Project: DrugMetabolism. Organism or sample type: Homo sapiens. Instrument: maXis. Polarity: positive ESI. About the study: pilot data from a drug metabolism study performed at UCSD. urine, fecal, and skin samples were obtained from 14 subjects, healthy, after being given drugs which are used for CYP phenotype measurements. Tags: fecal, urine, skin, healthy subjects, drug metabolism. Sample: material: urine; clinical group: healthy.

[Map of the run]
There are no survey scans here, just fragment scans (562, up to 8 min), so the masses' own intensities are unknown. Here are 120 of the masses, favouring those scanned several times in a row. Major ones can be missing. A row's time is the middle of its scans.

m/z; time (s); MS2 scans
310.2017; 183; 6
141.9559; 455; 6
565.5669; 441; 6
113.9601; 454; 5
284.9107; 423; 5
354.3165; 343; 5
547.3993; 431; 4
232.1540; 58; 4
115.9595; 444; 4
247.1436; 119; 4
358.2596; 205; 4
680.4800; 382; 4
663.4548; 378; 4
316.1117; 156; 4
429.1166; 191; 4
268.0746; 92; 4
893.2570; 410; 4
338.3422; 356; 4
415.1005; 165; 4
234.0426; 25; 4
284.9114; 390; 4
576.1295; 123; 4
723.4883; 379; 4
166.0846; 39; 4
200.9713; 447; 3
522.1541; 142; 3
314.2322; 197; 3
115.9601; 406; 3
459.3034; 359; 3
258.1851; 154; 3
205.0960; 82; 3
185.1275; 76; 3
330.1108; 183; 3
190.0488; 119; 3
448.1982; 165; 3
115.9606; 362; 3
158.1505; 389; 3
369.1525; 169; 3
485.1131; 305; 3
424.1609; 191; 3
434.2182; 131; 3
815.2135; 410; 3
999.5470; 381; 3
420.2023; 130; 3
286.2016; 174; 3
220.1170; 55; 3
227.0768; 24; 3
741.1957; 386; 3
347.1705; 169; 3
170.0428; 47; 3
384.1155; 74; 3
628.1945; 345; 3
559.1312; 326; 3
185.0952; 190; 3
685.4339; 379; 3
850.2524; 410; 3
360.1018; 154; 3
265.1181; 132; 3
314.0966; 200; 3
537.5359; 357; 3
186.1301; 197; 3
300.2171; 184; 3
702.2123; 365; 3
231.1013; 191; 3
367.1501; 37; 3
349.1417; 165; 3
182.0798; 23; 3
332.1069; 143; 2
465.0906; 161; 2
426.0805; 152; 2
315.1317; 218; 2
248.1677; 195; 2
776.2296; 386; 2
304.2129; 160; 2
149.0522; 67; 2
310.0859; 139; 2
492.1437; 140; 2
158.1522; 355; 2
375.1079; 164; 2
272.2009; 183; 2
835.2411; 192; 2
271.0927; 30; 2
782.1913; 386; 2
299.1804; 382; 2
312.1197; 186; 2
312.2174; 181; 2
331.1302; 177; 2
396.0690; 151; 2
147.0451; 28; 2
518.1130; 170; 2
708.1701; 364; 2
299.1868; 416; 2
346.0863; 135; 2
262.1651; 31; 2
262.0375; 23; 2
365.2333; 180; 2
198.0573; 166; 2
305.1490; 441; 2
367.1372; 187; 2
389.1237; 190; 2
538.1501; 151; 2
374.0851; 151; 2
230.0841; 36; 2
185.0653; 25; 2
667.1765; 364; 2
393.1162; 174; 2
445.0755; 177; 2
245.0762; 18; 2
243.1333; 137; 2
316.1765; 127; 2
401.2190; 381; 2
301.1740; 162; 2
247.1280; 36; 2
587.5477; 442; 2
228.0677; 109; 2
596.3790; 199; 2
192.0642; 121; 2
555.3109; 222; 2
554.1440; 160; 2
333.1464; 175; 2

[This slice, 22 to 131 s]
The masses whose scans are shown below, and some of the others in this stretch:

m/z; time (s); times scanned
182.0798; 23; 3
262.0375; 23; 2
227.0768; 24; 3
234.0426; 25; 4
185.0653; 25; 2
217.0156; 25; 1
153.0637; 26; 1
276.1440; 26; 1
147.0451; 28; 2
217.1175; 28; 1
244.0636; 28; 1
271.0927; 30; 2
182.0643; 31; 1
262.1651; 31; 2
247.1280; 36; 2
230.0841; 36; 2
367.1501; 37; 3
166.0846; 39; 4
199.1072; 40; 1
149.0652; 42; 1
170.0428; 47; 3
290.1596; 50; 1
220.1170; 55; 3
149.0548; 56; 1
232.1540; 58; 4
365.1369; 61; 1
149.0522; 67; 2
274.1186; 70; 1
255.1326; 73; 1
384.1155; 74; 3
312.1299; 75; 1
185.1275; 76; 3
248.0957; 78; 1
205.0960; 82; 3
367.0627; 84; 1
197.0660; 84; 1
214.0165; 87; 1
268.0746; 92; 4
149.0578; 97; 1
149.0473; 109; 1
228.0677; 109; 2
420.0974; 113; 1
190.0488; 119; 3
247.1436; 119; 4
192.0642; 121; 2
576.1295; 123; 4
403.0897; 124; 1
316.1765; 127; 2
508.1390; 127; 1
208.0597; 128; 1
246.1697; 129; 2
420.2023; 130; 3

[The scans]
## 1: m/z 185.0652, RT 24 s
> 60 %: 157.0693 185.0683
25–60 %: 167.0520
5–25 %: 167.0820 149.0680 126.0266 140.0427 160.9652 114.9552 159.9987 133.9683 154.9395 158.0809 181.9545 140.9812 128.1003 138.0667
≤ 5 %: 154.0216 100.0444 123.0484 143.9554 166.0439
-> Ion formula C6H9N4O3+; adduct and structure open. May be an in-source fragment.

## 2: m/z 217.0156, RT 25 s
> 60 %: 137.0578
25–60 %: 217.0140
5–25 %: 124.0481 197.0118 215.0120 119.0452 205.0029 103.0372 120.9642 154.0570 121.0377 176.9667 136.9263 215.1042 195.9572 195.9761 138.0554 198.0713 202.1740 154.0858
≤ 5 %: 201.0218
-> Ion formula C8H9O5S+; adduct and structure open. This ion alone may not settle the call. (p = 0.96).
Peak formulas, by exact mass: 217.0140 C8H9O5S+ precursor | 137.0578 C8H9O2+ | 103.0372 C4H7O3+

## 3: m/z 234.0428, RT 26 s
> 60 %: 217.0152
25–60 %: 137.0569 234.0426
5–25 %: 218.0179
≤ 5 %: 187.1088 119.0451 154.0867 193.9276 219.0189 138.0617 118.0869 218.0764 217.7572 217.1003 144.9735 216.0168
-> Ion formula C8H12NO5S+; adduct and structure open. (p = 0.96). Class: Organic sulfuric acids and derivatives. This scan alone may not settle the call.
Peak formulas, by exact mass: 234.0426 C8H12NO5S+ precursor | 217.0152 C8H9O5S+

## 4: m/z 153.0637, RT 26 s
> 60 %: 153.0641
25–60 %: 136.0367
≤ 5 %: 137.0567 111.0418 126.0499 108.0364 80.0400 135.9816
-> Ion formula probably C5H10N2NaO2+. This scan alone may not settle the call. (p = 0.78).
Peak formulas, by exact mass: 153.0641 C5H10N2NaO2+ precursor | 136.0367 C5H7NNaO2+

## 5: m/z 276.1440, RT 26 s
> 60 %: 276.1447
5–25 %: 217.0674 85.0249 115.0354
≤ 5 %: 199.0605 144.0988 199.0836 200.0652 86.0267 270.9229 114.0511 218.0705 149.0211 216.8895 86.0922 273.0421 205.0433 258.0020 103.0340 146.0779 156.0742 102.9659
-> Tentatively the lipid CAR 5:1;O2 (C12H21NO6, [M+H]+).

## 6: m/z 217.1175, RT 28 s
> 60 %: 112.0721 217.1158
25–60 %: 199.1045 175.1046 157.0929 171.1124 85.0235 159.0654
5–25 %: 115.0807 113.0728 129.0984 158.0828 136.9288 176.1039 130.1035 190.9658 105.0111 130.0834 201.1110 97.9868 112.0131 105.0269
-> Ion formula C9H17N2O4+; adduct and structure open. This scan alone may not settle the call.

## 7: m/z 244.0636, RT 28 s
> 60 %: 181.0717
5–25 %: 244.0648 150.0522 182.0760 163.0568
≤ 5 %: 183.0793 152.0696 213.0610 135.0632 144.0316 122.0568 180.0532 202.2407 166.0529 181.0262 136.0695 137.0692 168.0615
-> Tentative formulas, best first: C10H14NO4S+ 0.43.

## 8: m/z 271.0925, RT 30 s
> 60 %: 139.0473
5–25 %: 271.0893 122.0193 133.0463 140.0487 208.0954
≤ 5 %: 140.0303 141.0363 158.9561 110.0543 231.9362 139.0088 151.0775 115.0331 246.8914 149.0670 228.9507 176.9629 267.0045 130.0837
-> Ion C11H15N2O6+, likely [M+H]+ of C11H14N2O6; structure open. (p = 0.81).
Possible structures for C11H14N2O6 [M+H]+ (probability): 1 Beta-ribofuranosylpyridin-4-one 3-carboxamide, NC(=O)c1cn(C2OC(CO)C(O)C2O)ccc1=O (13%) | NC(=O)c1cccn(C2OC(CO)C(O)C2O)c1=O (6%) | not listed (81%)

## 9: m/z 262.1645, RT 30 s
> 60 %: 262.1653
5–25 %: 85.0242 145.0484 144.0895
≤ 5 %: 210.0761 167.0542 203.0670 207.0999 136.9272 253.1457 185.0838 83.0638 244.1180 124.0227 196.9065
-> Ion formula probably C12H24NO5+. This scan alone may not settle the call.

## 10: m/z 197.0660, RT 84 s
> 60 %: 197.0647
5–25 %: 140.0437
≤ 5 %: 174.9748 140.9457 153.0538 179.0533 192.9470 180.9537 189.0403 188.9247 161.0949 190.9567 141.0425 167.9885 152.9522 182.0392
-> [M+H]+ of C7H8N4O3; a weak lead is 1,7-dimethyluric acid, Cn1c(=O)[nH]c2[nH]c(=O)n(C)c2c1=O or something close to it. (p = 0.58).
Peak formulas, by exact mass: 197.0647 C7H9N4O3+ precursor | 140.0437 C5H6N3O2+
Possible structures for C7H8N4O3 [M+H]+ (probability): 1,7-dimethyluric acid, Cn1c(=O)[nH]c2[nH]c(=O)n(C)c2c1=O (34%) | 1,9-dimethyluric acid, Cn1c(=O)[nH]c2c([nH]c(=O)n2C)c1=O (6%) | not listed (60%)

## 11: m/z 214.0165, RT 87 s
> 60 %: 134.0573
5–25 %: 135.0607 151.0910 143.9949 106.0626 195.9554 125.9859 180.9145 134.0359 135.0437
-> Ion formula C8H8NO4S+; adduct and structure open. This scan alone may not settle the call. Some main peaks are unassigned, so the spectrum may be mixed.

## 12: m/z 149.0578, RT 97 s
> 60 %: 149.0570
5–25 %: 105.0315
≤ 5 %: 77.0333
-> Ion formula probably C7H10NaO2+. This scan alone may not settle the call. (p = 0.75)

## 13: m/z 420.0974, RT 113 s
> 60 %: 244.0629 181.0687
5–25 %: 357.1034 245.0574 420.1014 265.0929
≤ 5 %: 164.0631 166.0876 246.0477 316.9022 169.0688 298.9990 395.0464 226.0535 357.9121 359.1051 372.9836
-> Neutral losses: C6H8O6 to 244.0629.

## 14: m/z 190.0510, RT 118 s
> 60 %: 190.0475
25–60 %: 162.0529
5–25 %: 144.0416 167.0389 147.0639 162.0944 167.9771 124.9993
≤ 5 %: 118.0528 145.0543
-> Ion formula C10H8NO3+; adduct and structure open. This scan alone may not settle the call.

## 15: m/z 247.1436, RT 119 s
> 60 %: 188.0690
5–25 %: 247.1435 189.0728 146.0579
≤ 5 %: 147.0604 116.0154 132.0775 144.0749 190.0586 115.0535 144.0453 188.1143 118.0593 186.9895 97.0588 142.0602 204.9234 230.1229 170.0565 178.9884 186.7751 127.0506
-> Ion formula probably C14H19N2O2+. This scan alone may not settle the call. (p = 0.88).
Peak formulas, by exact mass: 247.1435 C14H19N2O2+ precursor | 188.0690 C11H10NO2+ | 146.0579 C9H8NO+

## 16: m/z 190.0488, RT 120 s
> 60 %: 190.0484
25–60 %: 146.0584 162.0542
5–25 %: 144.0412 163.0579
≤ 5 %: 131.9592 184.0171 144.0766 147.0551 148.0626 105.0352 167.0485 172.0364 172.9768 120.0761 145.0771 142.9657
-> Ion C10H8NO3+, likely [M+H]+ of C10H7NO3; structure open. (p = 0.96). Class: Quinolines and derivatives.
Peak formulas, by exact mass: 190.0484 C10H8NO3+ precursor | 162.0542 C9H8NO2+ | 146.0584 C9H8NO+

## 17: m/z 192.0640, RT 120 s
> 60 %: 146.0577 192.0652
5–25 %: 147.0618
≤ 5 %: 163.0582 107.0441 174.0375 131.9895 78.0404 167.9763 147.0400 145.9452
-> Ion C10H10NO3+, likely [M+H]+ of C10H9NO3; structure open. This scan alone may not settle the call. (p = 0.91).
Peak formulas, by exact mass: 192.0652 C10H10NO3+ precursor | 146.0577 C9H8NO+
Possible structures for C10H9NO3 [M+H]+ (probability): 5-hydroxyindole-3-acetic acid, O=C(O)Cc1c[nH]c2ccc(O)cc12 (46%) | (2-oxo-2,3-dihydro-1H-indol-3-yl)acetic acid, O=C(O)CC1C(O)=Nc2ccccc21 (4%) | not listed (50%)

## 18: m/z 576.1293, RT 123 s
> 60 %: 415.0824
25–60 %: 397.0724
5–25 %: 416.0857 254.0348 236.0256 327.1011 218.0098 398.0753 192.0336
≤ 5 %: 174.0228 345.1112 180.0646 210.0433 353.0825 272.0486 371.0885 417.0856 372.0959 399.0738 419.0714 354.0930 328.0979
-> Tentative formulas, best first: C33H22NO9+ 0.16.

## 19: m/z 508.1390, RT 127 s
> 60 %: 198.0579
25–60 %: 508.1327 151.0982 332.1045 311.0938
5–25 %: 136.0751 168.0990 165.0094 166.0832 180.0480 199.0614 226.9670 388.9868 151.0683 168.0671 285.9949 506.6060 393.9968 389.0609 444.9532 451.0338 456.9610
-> Ion formula probably C22H26N3O9S+. (p = 0.54).
Peak formulas, by exact mass: 508.1327 C22H26N3O9S+ precursor | 393.9968 C14H8N3O9S+ | 332.1045 C16H18N3O3S+ | 311.0938 C15H19O5S+ | 168.0671 C5H14NO3S+ | 165.0094 C7H5N2OS+ | 136.0751 C8H10NO+
Possible structures for C22H25N3O9S [M+H]+ (probability): COc1c(C)cnc(CS(=O)c2nc3ccc(OC4OC(C(=O)O)C(O)C(O)C4O)cc3[nH]2)c1C (in silico) (14%) | not listed (86%)

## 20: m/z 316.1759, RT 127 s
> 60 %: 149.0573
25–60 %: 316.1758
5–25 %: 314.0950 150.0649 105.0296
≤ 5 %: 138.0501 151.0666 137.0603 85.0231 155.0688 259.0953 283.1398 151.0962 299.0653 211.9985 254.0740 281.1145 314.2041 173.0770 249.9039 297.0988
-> Likely 2-[2-[2-(2-hydroxyethoxy)ethoxy]ethoxy]ethyl benzoate, O=C(OCCOCCOCCOCCO)c1ccccc1 (C15H22O6, [M+NH4]+). This scan alone may not settle the call. (p = 0.70).
Peak formulas, by exact mass: 316.1758 C15H26NO6+ precursor | 149.0573 C9H9O2+ (piece *CCOC(=O)c1ccccc1)
Possible structures for C15H22O6 [M+NH4]+ (probability): 2-[2-[2-(2-hydroxyethoxy)ethoxy]ethoxy]ethyl benzoate, O=C(OCCOCCOCCOCCO)c1ccccc1 (70%) | not listed (30%)

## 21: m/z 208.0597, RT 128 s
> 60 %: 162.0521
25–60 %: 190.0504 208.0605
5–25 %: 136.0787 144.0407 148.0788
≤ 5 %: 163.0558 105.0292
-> Ion formula C10H10NO4+; adduct and structure open. This scan alone may not settle the call.

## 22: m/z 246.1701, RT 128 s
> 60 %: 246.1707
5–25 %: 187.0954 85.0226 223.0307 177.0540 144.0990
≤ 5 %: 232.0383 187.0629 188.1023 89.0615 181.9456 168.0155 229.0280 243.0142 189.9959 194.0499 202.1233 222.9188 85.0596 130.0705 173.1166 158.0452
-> Ion formula C12H24NO4+; adduct and structure open. This scan alone may not settle the call.

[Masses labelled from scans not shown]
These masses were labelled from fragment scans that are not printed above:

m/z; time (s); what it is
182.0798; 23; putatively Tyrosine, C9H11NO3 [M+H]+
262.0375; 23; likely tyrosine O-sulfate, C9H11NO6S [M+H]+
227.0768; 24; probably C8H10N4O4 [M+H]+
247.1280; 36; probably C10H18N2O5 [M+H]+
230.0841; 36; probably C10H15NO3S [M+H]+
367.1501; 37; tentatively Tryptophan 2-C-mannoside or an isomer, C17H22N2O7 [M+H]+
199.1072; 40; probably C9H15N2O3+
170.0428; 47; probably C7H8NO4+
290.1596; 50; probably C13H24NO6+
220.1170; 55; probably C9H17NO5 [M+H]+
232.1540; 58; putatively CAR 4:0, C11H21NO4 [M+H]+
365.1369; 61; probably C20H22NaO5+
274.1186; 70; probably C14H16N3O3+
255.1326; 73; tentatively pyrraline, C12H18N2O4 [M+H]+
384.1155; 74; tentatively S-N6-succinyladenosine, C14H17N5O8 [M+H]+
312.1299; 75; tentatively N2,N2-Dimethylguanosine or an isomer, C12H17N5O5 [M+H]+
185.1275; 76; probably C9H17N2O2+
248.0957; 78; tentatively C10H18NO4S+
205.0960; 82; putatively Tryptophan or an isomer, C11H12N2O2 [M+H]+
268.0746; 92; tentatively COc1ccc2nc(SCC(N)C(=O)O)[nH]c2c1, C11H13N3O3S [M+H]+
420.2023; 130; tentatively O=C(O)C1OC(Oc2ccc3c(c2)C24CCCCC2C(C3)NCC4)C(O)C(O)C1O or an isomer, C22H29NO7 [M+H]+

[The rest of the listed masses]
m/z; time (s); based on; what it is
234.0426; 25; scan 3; probably C8H12NO5S+
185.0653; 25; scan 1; probably C6H9N4O3+
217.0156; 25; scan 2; probably C8H9O5S+
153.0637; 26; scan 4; tentatively C5H10N2NaO2+
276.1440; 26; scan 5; tentatively CAR 5:1;O2, C12H21NO6 [M+H]+
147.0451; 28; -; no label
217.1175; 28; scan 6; probably C9H17N2O4+
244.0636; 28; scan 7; no label
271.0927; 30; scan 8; probably C11H14N2O6 [M+H]+
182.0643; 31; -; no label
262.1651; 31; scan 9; tentatively C12H24NO5+
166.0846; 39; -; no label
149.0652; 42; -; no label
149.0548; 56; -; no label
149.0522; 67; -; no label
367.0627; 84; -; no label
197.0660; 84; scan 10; tentatively 1,7-dimethyluric acid or an isomer, C7H8N4O3 [M+H]+
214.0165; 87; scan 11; probably C8H8NO4S+ (the spectrum may be mixed)
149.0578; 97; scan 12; tentatively C7H10NaO2+
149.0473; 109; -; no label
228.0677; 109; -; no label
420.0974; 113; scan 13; no label
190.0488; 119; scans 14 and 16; probably C10H7NO3 [M+H]+
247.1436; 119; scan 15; tentatively C14H19N2O2+
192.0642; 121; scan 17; probably C10H9NO3 [M+H]+
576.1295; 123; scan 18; no label
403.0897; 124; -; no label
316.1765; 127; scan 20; likely 2-[2-[2-(2-hydroxyethoxy)ethoxy]ethoxy]ethyl benzoate, C15H22O6 [M+NH4]+, usually a lab contaminant
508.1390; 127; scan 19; tentatively C22H26N3O9S+
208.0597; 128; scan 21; probably C10H10NO4+
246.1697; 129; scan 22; probably C12H24NO4+